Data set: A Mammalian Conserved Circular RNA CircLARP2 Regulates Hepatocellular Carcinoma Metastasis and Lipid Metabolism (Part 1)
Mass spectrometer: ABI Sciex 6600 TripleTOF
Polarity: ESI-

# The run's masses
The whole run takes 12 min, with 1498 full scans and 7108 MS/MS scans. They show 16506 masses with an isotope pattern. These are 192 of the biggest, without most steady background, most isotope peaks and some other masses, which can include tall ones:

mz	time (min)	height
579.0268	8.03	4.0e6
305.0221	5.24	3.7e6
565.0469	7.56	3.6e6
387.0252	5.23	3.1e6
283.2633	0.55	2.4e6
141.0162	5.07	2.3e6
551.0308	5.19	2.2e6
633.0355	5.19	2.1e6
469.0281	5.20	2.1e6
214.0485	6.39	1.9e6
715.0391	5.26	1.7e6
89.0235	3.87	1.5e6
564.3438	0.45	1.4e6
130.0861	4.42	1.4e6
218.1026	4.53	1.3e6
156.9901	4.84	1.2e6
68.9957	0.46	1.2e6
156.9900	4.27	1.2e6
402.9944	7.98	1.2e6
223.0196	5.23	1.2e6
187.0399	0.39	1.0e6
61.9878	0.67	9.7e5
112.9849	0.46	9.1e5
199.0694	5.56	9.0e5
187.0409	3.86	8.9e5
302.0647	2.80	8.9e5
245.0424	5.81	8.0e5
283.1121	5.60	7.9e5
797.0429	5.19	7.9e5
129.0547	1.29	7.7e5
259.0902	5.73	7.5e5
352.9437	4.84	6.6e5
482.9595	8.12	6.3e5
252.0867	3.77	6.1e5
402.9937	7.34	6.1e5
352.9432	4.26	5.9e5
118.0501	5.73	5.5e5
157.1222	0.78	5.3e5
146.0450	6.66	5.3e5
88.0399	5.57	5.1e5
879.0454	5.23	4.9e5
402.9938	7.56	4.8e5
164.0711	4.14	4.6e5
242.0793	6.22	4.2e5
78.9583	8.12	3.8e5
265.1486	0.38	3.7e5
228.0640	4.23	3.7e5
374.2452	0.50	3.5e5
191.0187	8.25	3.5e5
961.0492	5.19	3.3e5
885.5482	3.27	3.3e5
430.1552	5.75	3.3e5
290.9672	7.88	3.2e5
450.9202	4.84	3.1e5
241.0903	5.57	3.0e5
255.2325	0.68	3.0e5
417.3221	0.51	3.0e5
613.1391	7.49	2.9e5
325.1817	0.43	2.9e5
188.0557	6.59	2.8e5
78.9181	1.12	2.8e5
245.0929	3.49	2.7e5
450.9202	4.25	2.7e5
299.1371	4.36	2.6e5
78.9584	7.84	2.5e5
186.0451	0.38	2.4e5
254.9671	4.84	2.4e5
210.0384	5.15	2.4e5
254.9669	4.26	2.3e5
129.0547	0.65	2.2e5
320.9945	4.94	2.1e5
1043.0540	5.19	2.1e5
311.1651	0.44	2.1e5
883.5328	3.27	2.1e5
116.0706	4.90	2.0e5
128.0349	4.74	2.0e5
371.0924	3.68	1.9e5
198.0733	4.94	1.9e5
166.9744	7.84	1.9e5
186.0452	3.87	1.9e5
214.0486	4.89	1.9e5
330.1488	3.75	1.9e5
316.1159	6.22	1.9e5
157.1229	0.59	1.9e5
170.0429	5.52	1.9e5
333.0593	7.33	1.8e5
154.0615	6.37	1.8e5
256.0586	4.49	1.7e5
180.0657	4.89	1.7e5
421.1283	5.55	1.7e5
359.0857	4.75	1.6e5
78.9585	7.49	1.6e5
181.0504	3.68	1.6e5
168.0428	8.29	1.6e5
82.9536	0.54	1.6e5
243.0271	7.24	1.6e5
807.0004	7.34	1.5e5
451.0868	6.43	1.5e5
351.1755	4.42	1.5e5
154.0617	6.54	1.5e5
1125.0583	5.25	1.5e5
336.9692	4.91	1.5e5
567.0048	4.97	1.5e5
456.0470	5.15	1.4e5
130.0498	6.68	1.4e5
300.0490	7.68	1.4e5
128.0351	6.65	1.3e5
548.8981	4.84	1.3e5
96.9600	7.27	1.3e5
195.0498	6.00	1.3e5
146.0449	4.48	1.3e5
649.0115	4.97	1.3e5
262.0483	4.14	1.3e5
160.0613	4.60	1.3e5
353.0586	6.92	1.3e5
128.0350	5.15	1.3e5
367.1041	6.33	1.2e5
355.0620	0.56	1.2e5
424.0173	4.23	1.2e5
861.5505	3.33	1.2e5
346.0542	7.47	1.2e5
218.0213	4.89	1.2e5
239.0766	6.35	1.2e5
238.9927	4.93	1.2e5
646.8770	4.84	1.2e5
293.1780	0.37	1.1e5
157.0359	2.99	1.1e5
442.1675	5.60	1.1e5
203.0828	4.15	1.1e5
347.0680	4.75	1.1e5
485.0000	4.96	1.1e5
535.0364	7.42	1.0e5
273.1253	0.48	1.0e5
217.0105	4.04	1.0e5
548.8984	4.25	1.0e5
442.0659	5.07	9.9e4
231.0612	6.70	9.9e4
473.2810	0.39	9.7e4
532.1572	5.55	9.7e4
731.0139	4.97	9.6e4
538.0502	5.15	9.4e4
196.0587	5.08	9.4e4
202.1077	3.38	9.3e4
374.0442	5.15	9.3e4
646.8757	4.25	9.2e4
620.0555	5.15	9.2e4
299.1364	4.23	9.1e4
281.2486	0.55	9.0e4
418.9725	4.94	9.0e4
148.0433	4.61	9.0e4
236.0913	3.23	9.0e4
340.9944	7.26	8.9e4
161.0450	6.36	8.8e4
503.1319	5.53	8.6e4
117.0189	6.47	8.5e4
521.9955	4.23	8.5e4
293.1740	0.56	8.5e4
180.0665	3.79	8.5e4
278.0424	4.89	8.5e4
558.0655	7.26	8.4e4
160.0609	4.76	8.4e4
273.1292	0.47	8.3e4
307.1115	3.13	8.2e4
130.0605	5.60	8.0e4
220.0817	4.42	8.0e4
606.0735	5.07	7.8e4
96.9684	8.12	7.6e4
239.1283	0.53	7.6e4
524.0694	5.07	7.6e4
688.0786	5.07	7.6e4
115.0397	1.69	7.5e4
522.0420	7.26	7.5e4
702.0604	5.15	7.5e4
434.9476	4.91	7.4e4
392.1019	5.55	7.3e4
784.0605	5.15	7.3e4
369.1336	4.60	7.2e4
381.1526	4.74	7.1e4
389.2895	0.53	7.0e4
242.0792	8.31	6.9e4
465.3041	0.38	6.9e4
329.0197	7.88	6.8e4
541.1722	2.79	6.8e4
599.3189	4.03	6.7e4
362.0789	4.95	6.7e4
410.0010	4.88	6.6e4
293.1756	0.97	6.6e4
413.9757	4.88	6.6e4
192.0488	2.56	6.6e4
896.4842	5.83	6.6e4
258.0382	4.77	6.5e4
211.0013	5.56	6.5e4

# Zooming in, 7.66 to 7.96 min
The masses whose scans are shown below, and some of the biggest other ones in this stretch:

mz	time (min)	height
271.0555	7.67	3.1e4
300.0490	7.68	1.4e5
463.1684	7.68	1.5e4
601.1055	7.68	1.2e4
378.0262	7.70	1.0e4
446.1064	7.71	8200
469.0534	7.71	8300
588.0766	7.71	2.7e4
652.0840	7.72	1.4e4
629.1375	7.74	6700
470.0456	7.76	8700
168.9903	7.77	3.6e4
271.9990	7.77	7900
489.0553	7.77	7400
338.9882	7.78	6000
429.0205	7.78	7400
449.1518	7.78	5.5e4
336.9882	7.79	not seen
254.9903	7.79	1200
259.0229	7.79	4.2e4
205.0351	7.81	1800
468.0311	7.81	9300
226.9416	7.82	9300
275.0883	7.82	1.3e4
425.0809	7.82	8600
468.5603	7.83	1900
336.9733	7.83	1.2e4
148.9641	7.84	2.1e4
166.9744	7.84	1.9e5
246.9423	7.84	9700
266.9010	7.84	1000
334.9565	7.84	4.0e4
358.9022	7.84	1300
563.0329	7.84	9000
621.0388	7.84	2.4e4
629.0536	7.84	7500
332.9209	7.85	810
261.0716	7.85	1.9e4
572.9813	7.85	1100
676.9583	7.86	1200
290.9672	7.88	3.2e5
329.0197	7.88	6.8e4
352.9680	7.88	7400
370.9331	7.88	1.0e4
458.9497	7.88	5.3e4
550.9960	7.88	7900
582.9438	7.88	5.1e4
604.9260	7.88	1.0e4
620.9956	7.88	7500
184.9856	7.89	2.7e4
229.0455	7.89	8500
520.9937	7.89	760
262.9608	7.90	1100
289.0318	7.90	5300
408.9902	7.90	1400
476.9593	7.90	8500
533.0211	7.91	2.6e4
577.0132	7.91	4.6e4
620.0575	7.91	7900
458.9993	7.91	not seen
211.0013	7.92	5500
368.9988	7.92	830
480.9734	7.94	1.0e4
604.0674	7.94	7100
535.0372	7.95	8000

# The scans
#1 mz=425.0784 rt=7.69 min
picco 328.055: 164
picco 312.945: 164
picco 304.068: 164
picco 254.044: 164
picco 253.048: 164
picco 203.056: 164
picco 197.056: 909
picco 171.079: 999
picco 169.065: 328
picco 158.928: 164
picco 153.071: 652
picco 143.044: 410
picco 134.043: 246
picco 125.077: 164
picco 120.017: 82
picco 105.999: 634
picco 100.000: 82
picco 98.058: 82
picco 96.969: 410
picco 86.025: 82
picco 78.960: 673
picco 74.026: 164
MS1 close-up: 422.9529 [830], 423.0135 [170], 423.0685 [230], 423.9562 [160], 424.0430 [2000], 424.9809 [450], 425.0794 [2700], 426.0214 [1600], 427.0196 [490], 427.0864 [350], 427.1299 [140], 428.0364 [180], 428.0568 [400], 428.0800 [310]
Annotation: Small ions: 86.025 C3H4NO2-, 74.026 C2H4NO2-.

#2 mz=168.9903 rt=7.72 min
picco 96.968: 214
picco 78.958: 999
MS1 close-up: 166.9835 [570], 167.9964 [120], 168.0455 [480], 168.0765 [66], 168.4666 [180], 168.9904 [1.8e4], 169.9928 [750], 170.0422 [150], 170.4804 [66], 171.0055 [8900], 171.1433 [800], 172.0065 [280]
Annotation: [M-H]- of C3H7O6P, probably Glyceraldehyde 3-phosphate, O=CC(O)COP(=O)(O)O. Confidence 0.74.
Possible structures for C3H7O6P [M-H]- (probability):
  Glyceraldehyde 3-phosphate, O=CC(O)COP(=O)(O)O (0.74)
  other (0.26)
Fragment ions:
  78.958 = O3P- metaphosphate

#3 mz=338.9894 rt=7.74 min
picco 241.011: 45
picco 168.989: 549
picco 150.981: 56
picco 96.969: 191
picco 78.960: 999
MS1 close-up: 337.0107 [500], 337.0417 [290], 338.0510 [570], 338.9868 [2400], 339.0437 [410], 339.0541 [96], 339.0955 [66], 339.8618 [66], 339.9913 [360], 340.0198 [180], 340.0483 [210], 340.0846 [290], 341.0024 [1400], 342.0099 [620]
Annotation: Comes out with scan 2, and together they fit one molecule, C3H7O6P, as [M-H]- there and [2M-H]- here. That would make the ion C6H13O12P2-.
Fragment ions:
  241.011 = C6H10O8P- (H3PO4 lost)
  150.981 = C3H4O5P-
  96.969 = H2O4P-
  78.960 = O3P-

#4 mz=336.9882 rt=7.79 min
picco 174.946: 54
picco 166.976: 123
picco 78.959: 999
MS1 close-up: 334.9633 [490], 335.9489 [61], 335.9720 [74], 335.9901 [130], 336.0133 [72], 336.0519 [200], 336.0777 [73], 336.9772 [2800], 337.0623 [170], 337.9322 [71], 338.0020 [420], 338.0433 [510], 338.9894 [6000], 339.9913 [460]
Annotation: Reads as inorganic or metal-containing ion. Confidence 0.65.

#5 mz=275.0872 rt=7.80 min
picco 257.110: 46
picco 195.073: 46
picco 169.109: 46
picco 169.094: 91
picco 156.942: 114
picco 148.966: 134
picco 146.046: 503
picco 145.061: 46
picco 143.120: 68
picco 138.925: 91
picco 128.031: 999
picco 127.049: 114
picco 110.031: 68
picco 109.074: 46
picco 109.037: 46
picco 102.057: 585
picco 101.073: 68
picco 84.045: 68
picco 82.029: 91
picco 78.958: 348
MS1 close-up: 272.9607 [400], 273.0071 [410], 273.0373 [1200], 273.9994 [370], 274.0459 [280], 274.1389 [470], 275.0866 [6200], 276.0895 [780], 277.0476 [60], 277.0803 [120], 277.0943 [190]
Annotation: Ion formula C10H15N2O7-; adduct and structure open. This scan alone may not settle the call.

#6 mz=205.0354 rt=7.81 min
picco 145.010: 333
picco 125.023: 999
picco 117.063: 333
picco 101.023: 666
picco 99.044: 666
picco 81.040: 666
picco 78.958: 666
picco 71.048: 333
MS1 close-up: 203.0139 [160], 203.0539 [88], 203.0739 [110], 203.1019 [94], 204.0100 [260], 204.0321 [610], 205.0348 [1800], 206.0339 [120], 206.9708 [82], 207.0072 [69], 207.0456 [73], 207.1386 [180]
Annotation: Ion formula C7H9O7-; adduct and structure open. Confidence 1.00.
Fragment ions:
  125.023 = C6H5O3- (CH4O4 lost)
  101.023 = C4H5O3-
  99.044 = C5H7O2-

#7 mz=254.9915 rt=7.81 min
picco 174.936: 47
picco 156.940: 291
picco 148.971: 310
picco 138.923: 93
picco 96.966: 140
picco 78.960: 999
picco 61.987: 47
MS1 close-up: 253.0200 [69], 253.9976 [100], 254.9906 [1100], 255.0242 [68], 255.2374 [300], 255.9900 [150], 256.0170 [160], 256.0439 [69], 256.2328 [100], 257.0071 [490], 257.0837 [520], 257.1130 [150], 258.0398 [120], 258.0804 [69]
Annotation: Tentatively Ascorbic acid 2-phosphate, O=C1OC(C(O)CO)C(O)=C1OP(=O)(O)O (C6H9O9P, [M-H]-). Confidence 0.61.
Possible structures for C6H9O9P [M-H]- (probability):
  Ascorbic acid 2-phosphate, O=C1OC(C(O)CO)C(O)=C1OP(=O)(O)O (0.61)
  other (0.39)
Fragment ions:
  78.960 = O3P-

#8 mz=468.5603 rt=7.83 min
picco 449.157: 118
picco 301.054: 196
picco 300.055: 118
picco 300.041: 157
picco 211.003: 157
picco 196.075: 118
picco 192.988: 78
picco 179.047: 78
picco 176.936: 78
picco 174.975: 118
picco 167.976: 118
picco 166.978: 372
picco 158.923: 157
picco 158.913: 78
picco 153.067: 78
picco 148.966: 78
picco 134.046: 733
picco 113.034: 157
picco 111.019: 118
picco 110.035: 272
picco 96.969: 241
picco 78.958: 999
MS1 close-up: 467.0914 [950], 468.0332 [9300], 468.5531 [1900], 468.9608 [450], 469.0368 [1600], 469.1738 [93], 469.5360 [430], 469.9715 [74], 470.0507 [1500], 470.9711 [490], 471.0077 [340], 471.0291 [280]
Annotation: Small ions: 113.034 C4H5N2O2-, 111.019 C4H3N2O2-.

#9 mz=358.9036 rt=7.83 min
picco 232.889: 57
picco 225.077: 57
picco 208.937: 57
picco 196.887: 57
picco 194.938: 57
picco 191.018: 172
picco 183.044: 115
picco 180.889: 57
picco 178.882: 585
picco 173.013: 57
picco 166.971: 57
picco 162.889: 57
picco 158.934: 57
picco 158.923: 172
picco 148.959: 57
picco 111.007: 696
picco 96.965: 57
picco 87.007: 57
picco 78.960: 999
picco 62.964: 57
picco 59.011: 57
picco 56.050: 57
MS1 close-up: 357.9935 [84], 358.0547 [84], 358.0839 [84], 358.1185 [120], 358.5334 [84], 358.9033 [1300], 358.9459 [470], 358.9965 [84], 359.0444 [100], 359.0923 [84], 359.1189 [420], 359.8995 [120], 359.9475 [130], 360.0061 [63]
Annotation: Reads as inorganic or metal-containing ion. Confidence 0.65. The spectrum may be mixed.

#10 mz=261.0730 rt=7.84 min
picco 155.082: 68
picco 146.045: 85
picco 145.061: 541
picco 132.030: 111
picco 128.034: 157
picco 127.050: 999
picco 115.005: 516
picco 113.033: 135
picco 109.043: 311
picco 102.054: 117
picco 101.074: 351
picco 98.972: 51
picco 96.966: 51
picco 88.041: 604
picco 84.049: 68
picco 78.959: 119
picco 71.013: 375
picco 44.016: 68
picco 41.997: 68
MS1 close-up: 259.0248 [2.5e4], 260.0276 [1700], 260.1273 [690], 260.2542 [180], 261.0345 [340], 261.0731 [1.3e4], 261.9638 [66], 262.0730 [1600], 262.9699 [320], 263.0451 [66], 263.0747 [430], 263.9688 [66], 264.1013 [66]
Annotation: Ion formula C9H13N2O7-; adduct and structure open. Confidence 0.99.
Fragment ions:
  155.082 = C7H11N2O2-
  146.045 = C5H8NO4-
  145.061 = C5H9N2O3-
  132.030 = C4H6NO4-
  128.034 = C5H6NO3-
  127.050 = C5H7N2O2-
  115.005 = C4H3O4-
  88.041 = C3H6NO2-
  71.013 = C3H3O2-

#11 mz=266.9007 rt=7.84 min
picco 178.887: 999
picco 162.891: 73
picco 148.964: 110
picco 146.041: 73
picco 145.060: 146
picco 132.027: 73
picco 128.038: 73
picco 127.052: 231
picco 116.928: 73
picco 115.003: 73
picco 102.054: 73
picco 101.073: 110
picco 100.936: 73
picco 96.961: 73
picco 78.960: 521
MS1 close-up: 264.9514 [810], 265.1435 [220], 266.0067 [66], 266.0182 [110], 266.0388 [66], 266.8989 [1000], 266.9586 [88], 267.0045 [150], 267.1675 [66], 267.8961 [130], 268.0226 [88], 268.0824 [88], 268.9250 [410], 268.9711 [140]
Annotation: Reads as inorganic or metal-containing ion. This scan alone may not settle the call. Confidence 0.78.

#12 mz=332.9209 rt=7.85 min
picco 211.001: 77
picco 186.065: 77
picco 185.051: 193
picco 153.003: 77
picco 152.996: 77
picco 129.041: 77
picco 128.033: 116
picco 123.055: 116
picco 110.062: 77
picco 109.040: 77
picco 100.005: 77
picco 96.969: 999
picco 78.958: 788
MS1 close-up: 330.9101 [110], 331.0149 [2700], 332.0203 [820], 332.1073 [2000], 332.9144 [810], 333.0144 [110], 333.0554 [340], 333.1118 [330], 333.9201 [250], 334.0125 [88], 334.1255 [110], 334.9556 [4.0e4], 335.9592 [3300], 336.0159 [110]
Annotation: Small ions: 110.062 C6H8NO-, 100.005 C3H2NO3-.

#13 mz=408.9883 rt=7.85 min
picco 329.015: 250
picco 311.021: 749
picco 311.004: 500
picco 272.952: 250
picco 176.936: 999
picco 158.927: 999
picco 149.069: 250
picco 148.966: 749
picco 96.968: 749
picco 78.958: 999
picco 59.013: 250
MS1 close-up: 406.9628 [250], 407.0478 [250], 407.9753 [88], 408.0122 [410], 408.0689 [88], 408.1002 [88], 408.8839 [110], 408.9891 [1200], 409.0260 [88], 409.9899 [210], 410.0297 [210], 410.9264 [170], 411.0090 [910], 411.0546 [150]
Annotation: Reads as inorganic or metal-containing ion. Confidence 0.80.

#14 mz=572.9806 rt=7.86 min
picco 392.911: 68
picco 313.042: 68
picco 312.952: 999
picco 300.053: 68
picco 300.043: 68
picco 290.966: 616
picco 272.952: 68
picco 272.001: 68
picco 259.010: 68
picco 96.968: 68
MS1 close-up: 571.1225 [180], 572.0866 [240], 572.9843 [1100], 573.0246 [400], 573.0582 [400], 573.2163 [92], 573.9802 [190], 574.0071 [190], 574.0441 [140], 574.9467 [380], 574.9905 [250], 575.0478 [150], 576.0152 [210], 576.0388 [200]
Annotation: C11H21NaO19P3-; most likely C11H23O19P3 as [M+Na-2H]-. No structure assigned. Another ion of the same compound would help confirm this. Confidence 0.90.
Fragment ions:
  313.042 = C9H13O12-

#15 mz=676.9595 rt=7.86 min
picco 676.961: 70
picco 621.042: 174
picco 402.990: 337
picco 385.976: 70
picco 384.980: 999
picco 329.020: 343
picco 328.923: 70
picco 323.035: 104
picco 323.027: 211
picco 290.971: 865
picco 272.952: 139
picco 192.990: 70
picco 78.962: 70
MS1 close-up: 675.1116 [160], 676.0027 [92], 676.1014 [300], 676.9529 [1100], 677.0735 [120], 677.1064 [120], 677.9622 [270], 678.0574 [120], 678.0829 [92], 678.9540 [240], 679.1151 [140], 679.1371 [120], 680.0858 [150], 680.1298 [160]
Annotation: Reads as inorganic or metal-containing ion. This scan alone may not settle the call. Confidence 0.78.

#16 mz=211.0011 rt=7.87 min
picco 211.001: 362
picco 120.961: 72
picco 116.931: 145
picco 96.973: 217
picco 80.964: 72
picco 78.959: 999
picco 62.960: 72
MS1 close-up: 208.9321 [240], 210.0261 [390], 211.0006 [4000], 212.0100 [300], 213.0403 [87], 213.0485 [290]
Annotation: C5H8O7P-; most likely C5H9O7P as [M-H]-. No structure assigned. Confidence 0.96.
Possible structures for C5H9O7P [M-H]- (probability):
  O=P1(O)OC2OCC(O)C(O)C2O1 (0.11)
  O=P1(O)OC2OC(CO)C(O)C2O1 (0.04)
  other (0.85)
Fragment ions:
  211.001 = precursor
  78.959 = O3P-

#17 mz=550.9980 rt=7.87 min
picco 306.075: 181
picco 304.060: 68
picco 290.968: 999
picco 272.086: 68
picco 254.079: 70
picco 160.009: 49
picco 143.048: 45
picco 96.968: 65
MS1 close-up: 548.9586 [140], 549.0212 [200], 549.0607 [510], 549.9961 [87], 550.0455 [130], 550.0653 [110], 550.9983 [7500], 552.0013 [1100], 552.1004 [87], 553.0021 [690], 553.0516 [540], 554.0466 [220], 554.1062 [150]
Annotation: Comes out with scan 14, and together they fit one molecule, C11H23O19P3, as [M+Na-2H]- there and [M-H]- here. So this ion is probably C11H22O19P3-.
Possible structures for C11H23O19P3 [M-H]- (probability):
  O=P(O)(O)OC1OC(COP(=O)(O)OP(=O)(O)OC2OC(CO)C(O)C(O)C2O)C(O)C1O (in silico) (0.04)
  O=P(O)(O)OC1C(O)C(O)C(O)C(O)C1OP(=O)(O)OC1C(O)C(O)C(O)C1OP(=O)(O)O (in silico) (0.03)
  O=P(O)(O)OC1C(O)C(O)C(O)C(OP(=O)(O)OC2C(O)C(O)C(O)C2OP(=O)(O)O)C1O (in silico) (0.03)
  other (0.90)
Fragment ions:
  290.968 = C5H9O10P2-
  143.048 = C3H12O4P-

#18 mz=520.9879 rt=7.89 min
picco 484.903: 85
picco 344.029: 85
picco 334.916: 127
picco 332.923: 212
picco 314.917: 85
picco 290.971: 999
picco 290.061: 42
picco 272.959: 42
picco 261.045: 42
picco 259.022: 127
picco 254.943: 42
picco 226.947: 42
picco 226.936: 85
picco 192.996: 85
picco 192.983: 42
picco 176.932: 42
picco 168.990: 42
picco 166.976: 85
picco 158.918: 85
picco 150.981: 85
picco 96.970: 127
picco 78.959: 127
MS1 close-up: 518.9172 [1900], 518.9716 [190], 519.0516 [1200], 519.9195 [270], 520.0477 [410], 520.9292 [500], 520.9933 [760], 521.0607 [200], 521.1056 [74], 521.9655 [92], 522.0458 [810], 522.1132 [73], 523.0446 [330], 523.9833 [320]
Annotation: Reads as inorganic or metal-containing ion. Confidence 0.65.

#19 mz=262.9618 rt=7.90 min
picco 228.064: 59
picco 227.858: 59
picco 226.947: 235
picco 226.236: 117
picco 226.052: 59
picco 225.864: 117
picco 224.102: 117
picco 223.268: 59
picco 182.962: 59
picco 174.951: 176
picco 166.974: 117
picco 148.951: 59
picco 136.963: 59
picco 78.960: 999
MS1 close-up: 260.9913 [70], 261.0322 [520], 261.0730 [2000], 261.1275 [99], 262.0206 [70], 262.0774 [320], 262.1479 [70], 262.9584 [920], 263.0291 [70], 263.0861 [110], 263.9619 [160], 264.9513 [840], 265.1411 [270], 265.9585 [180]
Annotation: Reads as inorganic or metal-containing ion. Confidence 0.65.

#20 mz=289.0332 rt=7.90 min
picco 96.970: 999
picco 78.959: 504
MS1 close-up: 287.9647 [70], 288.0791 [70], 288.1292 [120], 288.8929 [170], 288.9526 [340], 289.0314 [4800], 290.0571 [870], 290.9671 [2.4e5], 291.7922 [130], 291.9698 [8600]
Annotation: Ion formula C7H14O10P-; adduct and structure open. Confidence 1.00. Class: Organooxygen compounds.
Fragment ions:
  96.970 = H2O4P-
  78.959 = O3P-

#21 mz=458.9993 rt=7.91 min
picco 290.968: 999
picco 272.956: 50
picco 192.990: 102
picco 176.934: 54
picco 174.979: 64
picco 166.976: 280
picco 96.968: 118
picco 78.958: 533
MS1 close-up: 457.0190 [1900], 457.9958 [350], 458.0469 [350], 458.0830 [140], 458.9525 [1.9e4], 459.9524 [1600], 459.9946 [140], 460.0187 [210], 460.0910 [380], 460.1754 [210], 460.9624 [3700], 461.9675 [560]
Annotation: Reads as inorganic or metal-containing ion. Confidence 0.65.

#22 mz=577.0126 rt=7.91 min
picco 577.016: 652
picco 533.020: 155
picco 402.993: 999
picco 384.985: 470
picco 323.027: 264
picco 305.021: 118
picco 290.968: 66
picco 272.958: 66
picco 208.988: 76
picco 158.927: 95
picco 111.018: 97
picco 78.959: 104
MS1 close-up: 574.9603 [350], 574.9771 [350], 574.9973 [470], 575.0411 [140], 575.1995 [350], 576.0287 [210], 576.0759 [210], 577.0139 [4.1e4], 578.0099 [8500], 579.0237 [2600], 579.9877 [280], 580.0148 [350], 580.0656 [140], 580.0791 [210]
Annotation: C15H19N2O18P2-; most likely C15H20N2O18P2 as [M-H]-. No structure assigned. Confidence 0.99.
Possible structures for C15H20N2O18P2 [M-H]- (probability):
  O=C(O)C1OC(OP(=O)(O)OP(=O)(O)OCC2OC(n3ccc(=O)[nH]c3=O)C(O)C2O)C(O)C(O)C1=O (in silico) (0.15)
  other (0.85)
Fragment ions:
  577.016 = precursor
  533.020 = C14H19N2O16P2- (CO2 lost)
  208.988 = C4H7N2O4P2-
  78.959 = O3P-

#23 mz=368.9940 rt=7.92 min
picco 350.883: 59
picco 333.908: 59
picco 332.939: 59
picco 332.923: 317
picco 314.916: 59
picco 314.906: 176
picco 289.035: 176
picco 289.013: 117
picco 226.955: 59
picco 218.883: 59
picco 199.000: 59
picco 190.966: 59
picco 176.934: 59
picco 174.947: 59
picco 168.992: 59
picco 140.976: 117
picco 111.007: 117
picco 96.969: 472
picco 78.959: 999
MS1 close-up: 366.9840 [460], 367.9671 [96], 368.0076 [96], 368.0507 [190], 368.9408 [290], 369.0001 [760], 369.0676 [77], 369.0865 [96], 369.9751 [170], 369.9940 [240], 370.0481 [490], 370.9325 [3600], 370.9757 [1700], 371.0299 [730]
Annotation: Reads as inorganic or metal-containing ion. Confidence 0.65.

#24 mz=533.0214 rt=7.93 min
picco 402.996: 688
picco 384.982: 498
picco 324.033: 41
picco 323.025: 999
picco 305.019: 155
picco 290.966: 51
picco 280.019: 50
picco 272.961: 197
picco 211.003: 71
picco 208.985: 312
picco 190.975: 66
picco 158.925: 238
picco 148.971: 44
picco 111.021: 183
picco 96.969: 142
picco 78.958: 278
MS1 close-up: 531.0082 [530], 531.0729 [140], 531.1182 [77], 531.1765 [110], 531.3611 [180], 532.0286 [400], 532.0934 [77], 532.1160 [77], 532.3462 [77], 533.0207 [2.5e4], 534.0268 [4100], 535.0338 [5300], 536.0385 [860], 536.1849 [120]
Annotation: Elutes with scan 22, which has this ion among its fragments, so it may be a piece formed before the scan. Going by this scan only: C14H19N2O16P2-; most likely C14H20N2O16P2 as [M-H]-. No structure assigned. Confidence 0.99.
Possible structures for C14H20N2O16P2 [M-H]- (probability):
  UDP-Ara4O, O=C1COC(OP(=O)(O)OP(=O)(O)OCC2OC(n3ccc(=O)[nH]c3=O)C(O)C2O)C(O)C1O (0.18)
  other (0.82)
Fragment ions:
  402.996 = C9H13N2O12P2-
  323.025 = C10H11O12-
  208.985 = C5H6O7P-
  190.975 = C5H4O6P-
  96.969 = H2O4P-
  78.958 = O3P-

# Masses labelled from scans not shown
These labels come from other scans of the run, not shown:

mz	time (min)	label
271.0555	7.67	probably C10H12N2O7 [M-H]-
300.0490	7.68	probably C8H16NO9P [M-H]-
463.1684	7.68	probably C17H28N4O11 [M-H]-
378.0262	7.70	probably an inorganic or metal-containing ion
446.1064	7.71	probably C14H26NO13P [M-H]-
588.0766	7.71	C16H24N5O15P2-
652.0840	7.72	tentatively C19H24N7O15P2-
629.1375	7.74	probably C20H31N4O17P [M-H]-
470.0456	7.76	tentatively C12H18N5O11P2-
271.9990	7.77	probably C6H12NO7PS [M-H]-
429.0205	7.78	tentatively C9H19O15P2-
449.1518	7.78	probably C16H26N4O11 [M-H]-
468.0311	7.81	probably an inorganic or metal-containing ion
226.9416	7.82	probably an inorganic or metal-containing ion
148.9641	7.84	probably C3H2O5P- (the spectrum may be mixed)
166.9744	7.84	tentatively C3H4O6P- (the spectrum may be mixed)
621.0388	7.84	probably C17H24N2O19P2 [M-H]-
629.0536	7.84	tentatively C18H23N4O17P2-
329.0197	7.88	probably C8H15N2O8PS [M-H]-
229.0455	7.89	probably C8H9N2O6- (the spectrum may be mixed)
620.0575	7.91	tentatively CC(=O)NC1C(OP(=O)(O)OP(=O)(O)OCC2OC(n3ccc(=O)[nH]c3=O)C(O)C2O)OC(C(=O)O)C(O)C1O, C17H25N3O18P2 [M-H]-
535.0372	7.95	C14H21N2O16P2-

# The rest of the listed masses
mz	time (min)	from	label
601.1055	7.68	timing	probably [2M-H]- of the molecule that gives 300.0490 (C8H16NO9P)
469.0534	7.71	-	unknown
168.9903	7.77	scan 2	likely Glyceraldehyde 3-phosphate, C3H7O6P [M-H]-
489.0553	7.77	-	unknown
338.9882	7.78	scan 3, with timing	probably [2M-H]- of the molecule that gives 168.9903 (likely Glyceraldehyde 3-phosphate)
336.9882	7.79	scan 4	probably an inorganic or metal-containing ion (not in the survey scan, so doubtful)
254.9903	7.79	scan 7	tentatively Ascorbic acid 2-phosphate, C6H9O9P [M-H]-
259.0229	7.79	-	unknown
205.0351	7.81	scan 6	C7H9O7-
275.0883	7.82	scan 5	probably C10H15N2O7-
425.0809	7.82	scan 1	unknown
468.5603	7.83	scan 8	unknown
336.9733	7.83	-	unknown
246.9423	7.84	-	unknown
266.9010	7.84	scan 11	probably an inorganic or metal-containing ion
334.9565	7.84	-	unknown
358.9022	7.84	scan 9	probably an inorganic or metal-containing ion
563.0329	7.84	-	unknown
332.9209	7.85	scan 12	unknown
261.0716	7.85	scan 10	C9H13N2O7-
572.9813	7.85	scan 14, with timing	probably [M+Na-2H]- of the molecule that gives 550.9960 (C11H23O19P3)
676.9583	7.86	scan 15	probably an inorganic or metal-containing ion
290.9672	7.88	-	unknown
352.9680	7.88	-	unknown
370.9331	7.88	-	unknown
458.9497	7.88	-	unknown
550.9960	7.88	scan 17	probably C11H23O19P3 [M-H]-
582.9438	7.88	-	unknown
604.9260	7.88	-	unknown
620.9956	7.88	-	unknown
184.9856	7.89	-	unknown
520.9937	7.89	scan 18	probably an inorganic or metal-containing ion
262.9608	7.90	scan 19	probably an inorganic or metal-containing ion
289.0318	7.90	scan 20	C7H14O10P-
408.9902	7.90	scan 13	probably an inorganic or metal-containing ion
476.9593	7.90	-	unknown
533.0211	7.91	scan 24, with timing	C14H19N2O16P2-, probably an in-source fragment of the molecule that gives 577.0132 (C15H20N2O18P2)
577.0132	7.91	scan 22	probably C15H20N2O18P2 [M-H]-
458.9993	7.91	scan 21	probably an inorganic or metal-containing ion (not in the survey scan, so doubtful)
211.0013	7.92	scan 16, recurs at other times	probably C5H9O7P [M-H]- (perhaps background, or a peak's tail)
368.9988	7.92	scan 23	probably an inorganic or metal-containing ion
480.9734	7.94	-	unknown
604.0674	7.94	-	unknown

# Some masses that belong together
- At 7.68 min, 2 masses probably come from one molecule, C8H16NO9P: 300.0490 [M-H]- and 601.1055 [2M-H]-.
- At 7.77 min, 2 masses probably come from one molecule, likely Glyceraldehyde 3-phosphate (C3H7O6P): 168.9903 [M-H]- and 338.9882 [2M-H]-.
- At 7.88 min, 2 masses probably come from one molecule, C11H23O19P3: 550.9960 [M-H]- and 572.9813 [M+Na-2H]-.
- At 7.91 min, 2 masses probably come from one molecule, C15H20N2O18P2: 577.0132 [M-H]- and 533.0211 fragment.